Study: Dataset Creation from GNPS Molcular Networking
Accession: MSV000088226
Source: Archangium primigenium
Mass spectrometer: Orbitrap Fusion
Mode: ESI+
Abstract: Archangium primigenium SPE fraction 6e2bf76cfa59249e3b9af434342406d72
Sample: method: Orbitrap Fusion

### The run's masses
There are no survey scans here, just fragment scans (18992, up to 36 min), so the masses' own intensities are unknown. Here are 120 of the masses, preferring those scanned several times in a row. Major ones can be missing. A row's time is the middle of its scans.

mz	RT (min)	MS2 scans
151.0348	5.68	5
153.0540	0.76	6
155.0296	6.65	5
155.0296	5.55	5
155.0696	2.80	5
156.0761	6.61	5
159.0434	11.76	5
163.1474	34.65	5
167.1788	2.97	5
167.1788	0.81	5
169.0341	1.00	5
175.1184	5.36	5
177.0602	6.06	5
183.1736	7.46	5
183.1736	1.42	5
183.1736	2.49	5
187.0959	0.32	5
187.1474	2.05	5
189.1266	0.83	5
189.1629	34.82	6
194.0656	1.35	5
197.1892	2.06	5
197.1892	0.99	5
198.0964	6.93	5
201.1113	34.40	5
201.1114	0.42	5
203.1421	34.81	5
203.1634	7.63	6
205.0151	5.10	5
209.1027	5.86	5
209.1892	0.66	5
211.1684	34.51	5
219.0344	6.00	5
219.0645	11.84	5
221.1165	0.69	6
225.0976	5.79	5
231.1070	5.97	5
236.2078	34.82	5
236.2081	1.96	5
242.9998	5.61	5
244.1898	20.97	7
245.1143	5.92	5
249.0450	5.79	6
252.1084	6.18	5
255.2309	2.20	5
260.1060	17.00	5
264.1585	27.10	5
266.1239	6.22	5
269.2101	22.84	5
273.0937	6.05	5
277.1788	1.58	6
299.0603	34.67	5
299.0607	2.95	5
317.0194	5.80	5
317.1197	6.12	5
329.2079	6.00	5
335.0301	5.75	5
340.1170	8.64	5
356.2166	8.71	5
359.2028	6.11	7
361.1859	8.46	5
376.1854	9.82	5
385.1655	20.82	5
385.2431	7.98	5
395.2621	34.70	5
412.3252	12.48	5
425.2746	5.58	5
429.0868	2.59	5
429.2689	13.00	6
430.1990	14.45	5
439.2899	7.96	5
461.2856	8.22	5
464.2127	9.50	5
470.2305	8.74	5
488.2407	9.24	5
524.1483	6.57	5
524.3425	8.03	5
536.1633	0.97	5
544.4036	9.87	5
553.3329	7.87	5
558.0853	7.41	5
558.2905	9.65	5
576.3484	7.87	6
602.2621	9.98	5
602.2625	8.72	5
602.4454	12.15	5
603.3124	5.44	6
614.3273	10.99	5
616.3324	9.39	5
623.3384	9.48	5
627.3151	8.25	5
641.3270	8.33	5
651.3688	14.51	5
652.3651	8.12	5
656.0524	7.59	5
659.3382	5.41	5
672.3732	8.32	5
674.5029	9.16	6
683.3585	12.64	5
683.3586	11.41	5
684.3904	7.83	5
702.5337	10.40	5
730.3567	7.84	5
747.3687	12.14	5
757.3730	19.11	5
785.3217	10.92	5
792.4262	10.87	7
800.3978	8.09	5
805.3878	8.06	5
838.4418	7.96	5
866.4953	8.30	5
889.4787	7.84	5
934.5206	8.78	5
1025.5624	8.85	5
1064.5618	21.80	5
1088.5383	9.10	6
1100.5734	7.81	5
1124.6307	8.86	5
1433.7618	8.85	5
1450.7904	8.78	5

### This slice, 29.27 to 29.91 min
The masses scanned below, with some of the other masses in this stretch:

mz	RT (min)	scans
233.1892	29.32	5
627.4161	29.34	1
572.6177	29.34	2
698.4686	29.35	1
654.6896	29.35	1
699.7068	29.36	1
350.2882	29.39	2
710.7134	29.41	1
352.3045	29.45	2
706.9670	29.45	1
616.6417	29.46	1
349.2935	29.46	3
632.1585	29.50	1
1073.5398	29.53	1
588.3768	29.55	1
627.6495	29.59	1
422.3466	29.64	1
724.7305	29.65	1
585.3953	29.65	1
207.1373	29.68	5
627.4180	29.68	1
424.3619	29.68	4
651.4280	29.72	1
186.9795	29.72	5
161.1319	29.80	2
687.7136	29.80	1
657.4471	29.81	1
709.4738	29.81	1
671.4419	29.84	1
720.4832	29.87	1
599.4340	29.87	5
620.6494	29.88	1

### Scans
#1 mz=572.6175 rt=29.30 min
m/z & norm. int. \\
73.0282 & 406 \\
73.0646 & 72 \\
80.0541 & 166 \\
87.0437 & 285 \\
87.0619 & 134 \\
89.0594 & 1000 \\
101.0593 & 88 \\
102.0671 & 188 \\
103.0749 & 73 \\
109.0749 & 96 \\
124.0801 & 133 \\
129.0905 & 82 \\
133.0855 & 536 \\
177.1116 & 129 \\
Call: Small ions: 133.0855 C6H13O3+, 129.0905 C7H13O2+, 103.0749 C5H11O2+, 101.0593 C5H9O2+, 89.0594 C4H9O2+, 87.0437 C4H7O2+, 73.0646 C4H9O+, 73.0282 C3H5O2+. Formula: undetermined. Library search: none.

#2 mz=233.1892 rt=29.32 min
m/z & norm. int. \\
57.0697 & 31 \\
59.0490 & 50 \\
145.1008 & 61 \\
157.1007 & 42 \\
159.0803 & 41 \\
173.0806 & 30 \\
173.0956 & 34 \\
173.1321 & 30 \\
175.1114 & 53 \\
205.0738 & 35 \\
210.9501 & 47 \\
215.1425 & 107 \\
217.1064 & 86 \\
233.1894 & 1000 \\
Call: Ion formula probably C16H25O+. This scan alone may not settle the call.
Peak formulas, by exact mass:
57.0697: C4H9+
59.0490: C3H7O+
145.1008: C11H13+ loss of C5H12O
173.1321: C13H17+ loss of C3H8O
175.1114: C12H15O+ loss of C4H10
233.1894: C16H25O+ (precursor)

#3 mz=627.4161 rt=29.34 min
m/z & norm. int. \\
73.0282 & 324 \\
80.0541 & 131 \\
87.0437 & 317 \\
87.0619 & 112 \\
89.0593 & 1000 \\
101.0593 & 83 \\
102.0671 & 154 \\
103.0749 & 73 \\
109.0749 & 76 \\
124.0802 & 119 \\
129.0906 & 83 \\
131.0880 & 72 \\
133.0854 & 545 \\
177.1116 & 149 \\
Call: Small ions: 133.0854 C6H13O3+, 129.0906 C7H13O2+, 103.0749 C5H11O2+, 101.0593 C5H9O2+, 89.0593 C4H9O2+, 87.0437 C4H7O2+, 73.0282 C3H5O2+. Formula: undetermined. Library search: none.

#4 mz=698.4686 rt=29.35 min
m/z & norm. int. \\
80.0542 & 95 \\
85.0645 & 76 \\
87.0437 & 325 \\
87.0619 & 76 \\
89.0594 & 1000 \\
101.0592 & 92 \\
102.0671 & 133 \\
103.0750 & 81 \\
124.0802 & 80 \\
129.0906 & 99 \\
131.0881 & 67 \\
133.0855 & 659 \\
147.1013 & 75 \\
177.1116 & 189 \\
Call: Small ions: 147.1013 C7H15O3+, 133.0855 C6H13O3+, 129.0906 C7H13O2+, 103.0750 C5H11O2+, 101.0592 C5H9O2+, 89.0594 C4H9O2+, 87.0437 C4H7O2+, 85.0645 C5H9O+. Formula: undetermined. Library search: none.

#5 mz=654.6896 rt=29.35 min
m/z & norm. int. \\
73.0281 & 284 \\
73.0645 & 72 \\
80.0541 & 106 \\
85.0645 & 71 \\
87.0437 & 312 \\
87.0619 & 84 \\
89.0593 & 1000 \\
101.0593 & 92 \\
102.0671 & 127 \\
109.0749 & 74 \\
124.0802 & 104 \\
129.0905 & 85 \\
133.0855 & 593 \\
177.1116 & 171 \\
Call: Small ions: 133.0855 C6H13O3+, 129.0905 C7H13O2+, 101.0593 C5H9O2+, 89.0593 C4H9O2+, 87.0437 C4H7O2+, 85.0645 C5H9O+, 73.0645 C4H9O+, 73.0281 C3H5O2+. Formula: undetermined. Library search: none.

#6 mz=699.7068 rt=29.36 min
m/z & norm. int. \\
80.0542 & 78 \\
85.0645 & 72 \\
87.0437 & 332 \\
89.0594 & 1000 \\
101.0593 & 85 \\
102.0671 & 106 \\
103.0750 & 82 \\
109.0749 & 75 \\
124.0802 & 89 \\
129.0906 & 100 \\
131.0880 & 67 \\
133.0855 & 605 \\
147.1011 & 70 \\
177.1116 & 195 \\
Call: Small ions: 147.1011 C7H15O3+, 133.0855 C6H13O3+, 129.0906 C7H13O2+, 103.0750 C5H11O2+, 101.0593 C5H9O2+, 89.0594 C4H9O2+, 87.0437 C4H7O2+, 85.0645 C5H9O+. Formula: undetermined. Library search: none.

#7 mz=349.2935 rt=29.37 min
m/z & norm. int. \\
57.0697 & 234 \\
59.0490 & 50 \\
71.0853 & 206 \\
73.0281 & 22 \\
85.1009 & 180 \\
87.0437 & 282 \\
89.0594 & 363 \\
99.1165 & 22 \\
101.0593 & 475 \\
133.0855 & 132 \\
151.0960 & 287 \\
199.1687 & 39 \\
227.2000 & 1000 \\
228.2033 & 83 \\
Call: Ion formula probably C19H41O5+.
Peak formulas, by exact mass:
57.0697: C4H9+
59.0490: C3H7O+
71.0853: C5H11+
85.1009: C6H13+
87.0437: C4H7O2+
101.0593: C5H9O2+
151.0960: C6H15O4+

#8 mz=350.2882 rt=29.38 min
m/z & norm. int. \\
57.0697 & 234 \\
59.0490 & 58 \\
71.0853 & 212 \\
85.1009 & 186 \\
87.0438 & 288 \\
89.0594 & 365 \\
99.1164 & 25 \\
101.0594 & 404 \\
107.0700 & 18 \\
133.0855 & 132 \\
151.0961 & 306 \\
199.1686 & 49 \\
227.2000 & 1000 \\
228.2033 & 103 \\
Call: Ion C18H40NO5+, likely [M+NH4]+ of C18H36O5; structure open.
Peak formulas, by exact mass:
57.0697: C4H9+
59.0490: C3H7O+
71.0853: C5H11+
85.1009: C6H13+
87.0438: C4H7O2+
101.0594: C5H9O2+
151.0961: C6H15O4+
Structure candidates for C18H36O5 [M+NH4]+, most likely first:
2-[2-(2-hydroxyethoxy)ethoxy]ethyl dodecanoate, CCCCCCCCCCCC(=O)OCCOCCOCCO: 0.23
none of these: 0.77

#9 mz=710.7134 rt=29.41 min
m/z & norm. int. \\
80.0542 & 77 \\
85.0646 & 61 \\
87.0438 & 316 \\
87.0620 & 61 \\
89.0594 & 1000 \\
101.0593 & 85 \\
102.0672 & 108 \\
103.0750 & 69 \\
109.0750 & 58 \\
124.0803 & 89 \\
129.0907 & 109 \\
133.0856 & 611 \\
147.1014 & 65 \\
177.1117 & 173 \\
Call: Small ions: 147.1014 C7H15O3+, 133.0856 C6H13O3+, 129.0907 C7H13O2+, 103.0750 C5H11O2+, 101.0593 C5H9O2+, 89.0594 C4H9O2+, 87.0438 C4H7O2+, 85.0646 C5H9O+. Formula: undetermined. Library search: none.

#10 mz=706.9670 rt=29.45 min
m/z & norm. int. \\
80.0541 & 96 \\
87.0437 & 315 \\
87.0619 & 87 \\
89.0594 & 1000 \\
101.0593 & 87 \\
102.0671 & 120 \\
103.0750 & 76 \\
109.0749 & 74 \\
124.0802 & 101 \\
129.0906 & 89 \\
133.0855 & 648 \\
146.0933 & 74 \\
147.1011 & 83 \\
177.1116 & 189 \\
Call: Small ions: 147.1011 C7H15O3+, 133.0855 C6H13O3+, 129.0906 C7H13O2+, 103.0750 C5H11O2+, 101.0593 C5H9O2+, 89.0594 C4H9O2+, 87.0437 C4H7O2+. Formula: undetermined. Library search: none.

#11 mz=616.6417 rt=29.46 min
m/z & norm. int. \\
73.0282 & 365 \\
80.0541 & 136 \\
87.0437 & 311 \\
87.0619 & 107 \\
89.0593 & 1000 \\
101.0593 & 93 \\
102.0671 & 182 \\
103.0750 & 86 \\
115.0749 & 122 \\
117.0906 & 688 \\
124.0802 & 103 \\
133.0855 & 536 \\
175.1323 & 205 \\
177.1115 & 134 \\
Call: Small ions: 133.0855 C6H13O3+, 117.0906 C6H13O2+, 115.0749 C6H11O2+, 103.0750 C5H11O2+, 101.0593 C5H9O2+, 89.0593 C4H9O2+, 87.0437 C4H7O2+, 73.0282 C3H5O2+. Formula: undetermined. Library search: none.

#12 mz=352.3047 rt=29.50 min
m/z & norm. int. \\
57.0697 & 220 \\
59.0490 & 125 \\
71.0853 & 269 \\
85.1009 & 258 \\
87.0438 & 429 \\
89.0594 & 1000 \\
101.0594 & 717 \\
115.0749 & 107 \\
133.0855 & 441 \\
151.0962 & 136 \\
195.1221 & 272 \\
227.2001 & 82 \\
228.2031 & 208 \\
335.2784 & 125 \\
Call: Tentatively 2-[2-[2-(2-decoxyethoxy)ethoxy]ethoxy]ethanol, CCCCCCCCCCOCCOCCOCCOCCO or a related isomer (C18H38O5, [M+NH4]+).
Peak formulas, by exact mass:
57.0697: C4H9+
59.0490: C3H7O+
71.0853: C5H11+
85.1009: C6H13+
87.0438: C4H7O2+
101.0594: C5H9O2+
115.0749: C6H11O2+
151.0962: C6H15O4+
195.1221: C8H19O5+
335.2784: C18H39O5+ loss of NH3

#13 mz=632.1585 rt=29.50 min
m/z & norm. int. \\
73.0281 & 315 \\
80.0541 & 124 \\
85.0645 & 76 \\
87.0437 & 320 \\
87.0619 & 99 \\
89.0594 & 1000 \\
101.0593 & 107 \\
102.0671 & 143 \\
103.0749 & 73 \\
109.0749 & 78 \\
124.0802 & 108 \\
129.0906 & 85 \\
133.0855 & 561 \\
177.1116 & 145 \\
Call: Tentative formulas, best first: C29H30NO15+ 0.83. If C29H30NO15+: assigned ions: 177.1116 C8H17O4+, 133.0855 C6H13O3+, 129.0906 C7H13O2+, 103.0749 C5H11O2+, 101.0593 C5H9O2+, 89.0594 C4H9O2+, 87.0437 C4H7O2+, 85.0645 C5H9O+, 73.0281 C3H5O2+. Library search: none.

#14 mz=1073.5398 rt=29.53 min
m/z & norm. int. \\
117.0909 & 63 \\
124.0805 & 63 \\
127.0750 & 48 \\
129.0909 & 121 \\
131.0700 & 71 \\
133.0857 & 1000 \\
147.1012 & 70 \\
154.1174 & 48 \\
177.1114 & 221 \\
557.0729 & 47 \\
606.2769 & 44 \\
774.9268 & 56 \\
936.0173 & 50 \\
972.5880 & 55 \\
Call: Small ions: 147.1012 C7H15O3+, 133.0857 C6H13O3+, 131.0700 C6H11O3+, 129.0909 C7H13O2+, 117.0909 C6H13O2+. Formula: undetermined. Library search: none.

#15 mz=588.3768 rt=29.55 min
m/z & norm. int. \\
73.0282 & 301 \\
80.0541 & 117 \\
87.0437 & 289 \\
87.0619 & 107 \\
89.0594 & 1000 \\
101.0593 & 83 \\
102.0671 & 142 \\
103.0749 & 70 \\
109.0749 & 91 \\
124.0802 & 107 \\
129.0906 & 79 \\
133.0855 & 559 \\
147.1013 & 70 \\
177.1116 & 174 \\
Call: Small ions: 147.1013 C7H15O3+, 133.0855 C6H13O3+, 129.0906 C7H13O2+, 103.0749 C5H11O2+, 101.0593 C5H9O2+, 89.0594 C4H9O2+, 87.0437 C4H7O2+, 73.0282 C3H5O2+. Formula: undetermined. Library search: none.

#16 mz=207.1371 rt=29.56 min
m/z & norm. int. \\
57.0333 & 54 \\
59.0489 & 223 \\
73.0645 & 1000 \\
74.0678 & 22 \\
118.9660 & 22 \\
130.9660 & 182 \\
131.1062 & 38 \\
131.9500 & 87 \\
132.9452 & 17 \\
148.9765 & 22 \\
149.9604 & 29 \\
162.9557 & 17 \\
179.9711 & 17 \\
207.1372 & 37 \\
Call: Ion formula probably C13H19O2+.
Peak formulas, by exact mass:
57.0333: C3H5O+
59.0489: C3H7O+
73.0645: C4H9O+
207.1372: C13H19O2+ (precursor)

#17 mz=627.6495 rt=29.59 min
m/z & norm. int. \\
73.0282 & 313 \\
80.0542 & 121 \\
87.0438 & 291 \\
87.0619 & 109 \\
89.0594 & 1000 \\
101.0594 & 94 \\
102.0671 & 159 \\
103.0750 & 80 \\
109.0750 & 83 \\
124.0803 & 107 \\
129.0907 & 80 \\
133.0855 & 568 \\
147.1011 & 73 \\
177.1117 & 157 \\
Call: Small ions: 147.1011 C7H15O3+, 133.0855 C6H13O3+, 129.0907 C7H13O2+, 103.0750 C5H11O2+, 101.0594 C5H9O2+, 89.0594 C4H9O2+, 87.0438 C4H7O2+, 73.0282 C3H5O2+. Formula: undetermined. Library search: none.

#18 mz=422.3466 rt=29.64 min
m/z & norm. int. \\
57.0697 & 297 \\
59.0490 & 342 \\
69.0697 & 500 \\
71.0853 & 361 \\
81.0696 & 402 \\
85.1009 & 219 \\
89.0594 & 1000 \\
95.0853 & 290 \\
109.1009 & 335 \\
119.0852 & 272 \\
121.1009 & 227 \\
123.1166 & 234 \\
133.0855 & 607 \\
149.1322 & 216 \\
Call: Tentative formulas, best first: C22H48NO6+ 0.64. If C22H48NO6+: peaks explained: 149.1322 C11H17+, 123.1166 C9H15+, 121.1009 C9H13+, 119.0852 C9H11+, 109.1009 C8H13+, 95.0853 C7H11+, 85.1009 C6H13+, 81.0696 C6H9+, 71.0853 C5H11+, 69.0697 C5H9+, 59.0490 C3H7O+, 57.0697 C4H9+. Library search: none.

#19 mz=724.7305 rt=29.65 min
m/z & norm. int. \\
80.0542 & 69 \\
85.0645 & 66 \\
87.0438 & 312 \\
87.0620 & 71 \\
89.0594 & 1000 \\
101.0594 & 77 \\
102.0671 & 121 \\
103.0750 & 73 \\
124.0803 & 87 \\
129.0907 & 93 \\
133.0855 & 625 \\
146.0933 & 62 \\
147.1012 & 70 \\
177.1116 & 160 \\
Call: Small ions: 147.1012 C7H15O3+, 133.0855 C6H13O3+, 129.0907 C7H13O2+, 103.0750 C5H11O2+, 101.0594 C5H9O2+, 89.0594 C4H9O2+, 87.0438 C4H7O2+, 85.0645 C5H9O+. Formula: undetermined. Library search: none.

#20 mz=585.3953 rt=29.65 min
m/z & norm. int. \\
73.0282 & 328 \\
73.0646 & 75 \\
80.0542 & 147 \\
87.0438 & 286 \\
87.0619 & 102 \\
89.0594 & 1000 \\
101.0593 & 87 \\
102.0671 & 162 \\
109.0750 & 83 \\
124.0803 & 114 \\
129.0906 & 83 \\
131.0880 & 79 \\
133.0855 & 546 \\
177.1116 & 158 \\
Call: Ion formula probably C30H58NaO9+. The call may need more than this one scan.
Peak formulas, by exact mass:
73.0282: C3H5O2+
73.0646: C4H9O+
87.0438: C4H7O2+
89.0594: C4H9O2+
101.0593: C5H9O2+
129.0906: C7H13O2+
133.0855: C6H13O3+
177.1116: C8H17O4+
Structure candidates for C30H58O9 [M+Na]+, most likely first:
CCCCCCCCCCCCCCCCCC(=O)OCCOCCOCCOCCOCCOCC(=O)O: 0.41
none of these: 0.59

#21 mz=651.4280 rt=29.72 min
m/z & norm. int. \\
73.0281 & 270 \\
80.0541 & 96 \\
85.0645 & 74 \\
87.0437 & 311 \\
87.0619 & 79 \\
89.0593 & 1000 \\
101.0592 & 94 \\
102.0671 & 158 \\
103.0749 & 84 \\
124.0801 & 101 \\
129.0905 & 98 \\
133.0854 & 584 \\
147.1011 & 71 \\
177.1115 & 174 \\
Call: Small ions: 147.1011 C7H15O3+, 133.0854 C6H13O3+, 129.0905 C7H13O2+, 103.0749 C5H11O2+, 101.0592 C5H9O2+, 89.0593 C4H9O2+, 87.0437 C4H7O2+, 85.0645 C5H9O+, 73.0281 C3H5O2+. Tentative formulas, best first: C33H63O12+ 0.14. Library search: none.

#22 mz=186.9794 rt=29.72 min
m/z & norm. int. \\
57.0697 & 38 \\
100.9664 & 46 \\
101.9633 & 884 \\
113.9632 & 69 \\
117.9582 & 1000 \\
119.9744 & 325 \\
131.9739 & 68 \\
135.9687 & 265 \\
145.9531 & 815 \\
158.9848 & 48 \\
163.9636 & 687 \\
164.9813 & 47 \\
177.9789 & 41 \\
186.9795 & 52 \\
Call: Likely inorganic or metal-containing ion.

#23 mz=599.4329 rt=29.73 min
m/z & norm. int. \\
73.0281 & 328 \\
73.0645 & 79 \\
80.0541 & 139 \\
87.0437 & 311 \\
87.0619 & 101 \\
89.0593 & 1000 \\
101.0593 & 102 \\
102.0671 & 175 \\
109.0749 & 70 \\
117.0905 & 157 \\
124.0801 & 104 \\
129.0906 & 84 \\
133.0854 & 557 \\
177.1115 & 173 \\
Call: Ion formula probably C30H63O11+.
Peak formulas, by exact mass:
73.0281: C3H5O2+
73.0645: C4H9O+
87.0437: C4H7O2+
89.0593: C4H9O2+
101.0593: C5H9O2+
117.0905: C6H13O2+
129.0906: C7H13O2+
133.0854: C6H13O3+
177.1115: C8H17O4+

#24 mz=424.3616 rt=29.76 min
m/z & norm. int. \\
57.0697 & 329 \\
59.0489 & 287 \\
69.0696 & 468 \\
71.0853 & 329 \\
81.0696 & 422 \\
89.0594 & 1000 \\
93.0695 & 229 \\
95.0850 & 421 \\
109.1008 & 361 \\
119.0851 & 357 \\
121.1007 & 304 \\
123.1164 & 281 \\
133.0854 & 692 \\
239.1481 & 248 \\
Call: Likely Laureth-5, CCCCCCCCCCCCOCCOCCOCCOCCOCCO or a close isomer (C22H46O6, [M+NH4]+).
Peak formulas, by exact mass:
57.0697: C4H9+
59.0489: C3H7O+
69.0696: C5H9+
71.0853: C5H11+
81.0696: C6H9+
93.0695: C7H9+
95.0850: C7H11+
109.1008: C8H13+
119.0851: C9H11+
121.1007: C9H13+
123.1164: C9H15+
239.1481: C10H23O6+
Structure candidates for C22H46O6 [M+NH4]+, most likely first:
Laureth-5, CCCCCCCCCCCCOCCOCCOCCOCCOCCO: 0.26
CCCCCCC(C)CCCCOCCOCCOCCOCCOCCO: 0.03
CCCCCCCCC(C)CCOCCOCCOCCOCCOCCO: 0.03
none of these: 0.68

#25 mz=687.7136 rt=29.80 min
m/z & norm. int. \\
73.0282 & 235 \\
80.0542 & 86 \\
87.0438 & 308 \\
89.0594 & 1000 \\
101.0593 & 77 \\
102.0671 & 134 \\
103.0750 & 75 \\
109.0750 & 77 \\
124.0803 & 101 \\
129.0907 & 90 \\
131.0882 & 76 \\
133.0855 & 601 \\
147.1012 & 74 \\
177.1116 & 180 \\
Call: Small ions: 147.1012 C7H15O3+, 133.0855 C6H13O3+, 129.0907 C7H13O2+, 103.0750 C5H11O2+, 101.0593 C5H9O2+, 89.0594 C4H9O2+, 87.0438 C4H7O2+, 73.0282 C3H5O2+. Formula: undetermined. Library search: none.

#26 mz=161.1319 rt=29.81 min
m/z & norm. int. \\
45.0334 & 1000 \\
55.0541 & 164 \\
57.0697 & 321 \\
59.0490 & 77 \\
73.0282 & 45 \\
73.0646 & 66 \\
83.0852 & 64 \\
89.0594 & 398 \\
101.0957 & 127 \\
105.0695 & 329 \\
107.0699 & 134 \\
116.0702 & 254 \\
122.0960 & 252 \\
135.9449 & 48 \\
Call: Ion formula probably C12H17+. May be an in-source fragment. Much of the strong signal is not assigned to this ion.

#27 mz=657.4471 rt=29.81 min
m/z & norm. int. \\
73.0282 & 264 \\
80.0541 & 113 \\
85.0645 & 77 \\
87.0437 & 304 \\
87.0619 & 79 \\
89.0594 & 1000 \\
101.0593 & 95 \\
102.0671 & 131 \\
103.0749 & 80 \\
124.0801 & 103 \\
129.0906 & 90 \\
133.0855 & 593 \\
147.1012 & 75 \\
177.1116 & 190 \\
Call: Small ions: 147.1012 C7H15O3+, 133.0855 C6H13O3+, 129.0906 C7H13O2+, 103.0749 C5H11O2+, 101.0593 C5H9O2+, 89.0594 C4H9O2+, 87.0437 C4H7O2+, 85.0645 C5H9O+, 73.0282 C3H5O2+. Formula: undetermined. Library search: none.

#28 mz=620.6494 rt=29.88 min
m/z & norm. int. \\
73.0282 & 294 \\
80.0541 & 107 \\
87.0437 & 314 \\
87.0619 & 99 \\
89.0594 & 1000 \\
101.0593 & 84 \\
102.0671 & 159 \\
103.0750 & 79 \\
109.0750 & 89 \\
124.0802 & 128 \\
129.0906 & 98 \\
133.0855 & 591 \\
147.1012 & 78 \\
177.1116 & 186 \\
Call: Small ions: 147.1012 C7H15O3+, 133.0855 C6H13O3+, 129.0906 C7H13O2+, 103.0750 C5H11O2+, 101.0593 C5H9O2+, 89.0594 C4H9O2+, 87.0437 C4H7O2+, 73.0282 C3H5O2+. Formula: undetermined. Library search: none.

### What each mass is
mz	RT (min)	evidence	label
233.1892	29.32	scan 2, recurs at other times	tentatively C16H25O+ (perhaps background, or a peak's tail)
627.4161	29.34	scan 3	unassigned
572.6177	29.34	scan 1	unassigned
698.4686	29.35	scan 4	unassigned
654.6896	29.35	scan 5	unassigned
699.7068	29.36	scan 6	unassigned
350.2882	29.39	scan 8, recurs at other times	probably C18H36O5 [M+NH4]+ (perhaps background, or a peak's tail)
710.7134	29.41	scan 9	unassigned
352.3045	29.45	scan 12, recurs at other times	tentatively 2-[2-[2-(2-decoxyethoxy)ethoxy]ethoxy]ethanol or an isomer, C18H38O5 [M+NH4]+, usually a lab contaminant (perhaps background, or a peak's tail)
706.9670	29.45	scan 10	unassigned
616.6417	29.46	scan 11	unassigned
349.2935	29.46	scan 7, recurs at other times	tentatively C19H41O5+ (perhaps background, or a peak's tail)
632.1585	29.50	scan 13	unassigned
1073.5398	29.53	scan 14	unassigned
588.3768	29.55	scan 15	unassigned
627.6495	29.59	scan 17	unassigned
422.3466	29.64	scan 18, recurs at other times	unassigned (perhaps background, or a peak's tail)
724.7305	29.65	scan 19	unassigned
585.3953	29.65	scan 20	tentatively C30H58NaO9+
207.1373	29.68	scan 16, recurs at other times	tentatively C13H19O2+ (perhaps background, or a peak's tail)
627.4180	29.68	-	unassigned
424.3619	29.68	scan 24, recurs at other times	likely Laureth-5 or an isomer, C22H46O6 [M+NH4]+, usually a lab contaminant (perhaps background, or a peak's tail)
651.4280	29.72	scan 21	unassigned
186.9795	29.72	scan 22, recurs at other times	probably an inorganic or metal-containing ion (perhaps background, or a peak's tail)
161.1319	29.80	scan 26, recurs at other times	tentatively C12H17+ (the spectrum may be mixed) (perhaps background, or a peak's tail)
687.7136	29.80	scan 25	unassigned
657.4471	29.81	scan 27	unassigned
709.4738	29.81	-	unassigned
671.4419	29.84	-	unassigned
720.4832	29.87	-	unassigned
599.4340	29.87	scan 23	tentatively C30H63O11+
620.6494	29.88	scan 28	unassigned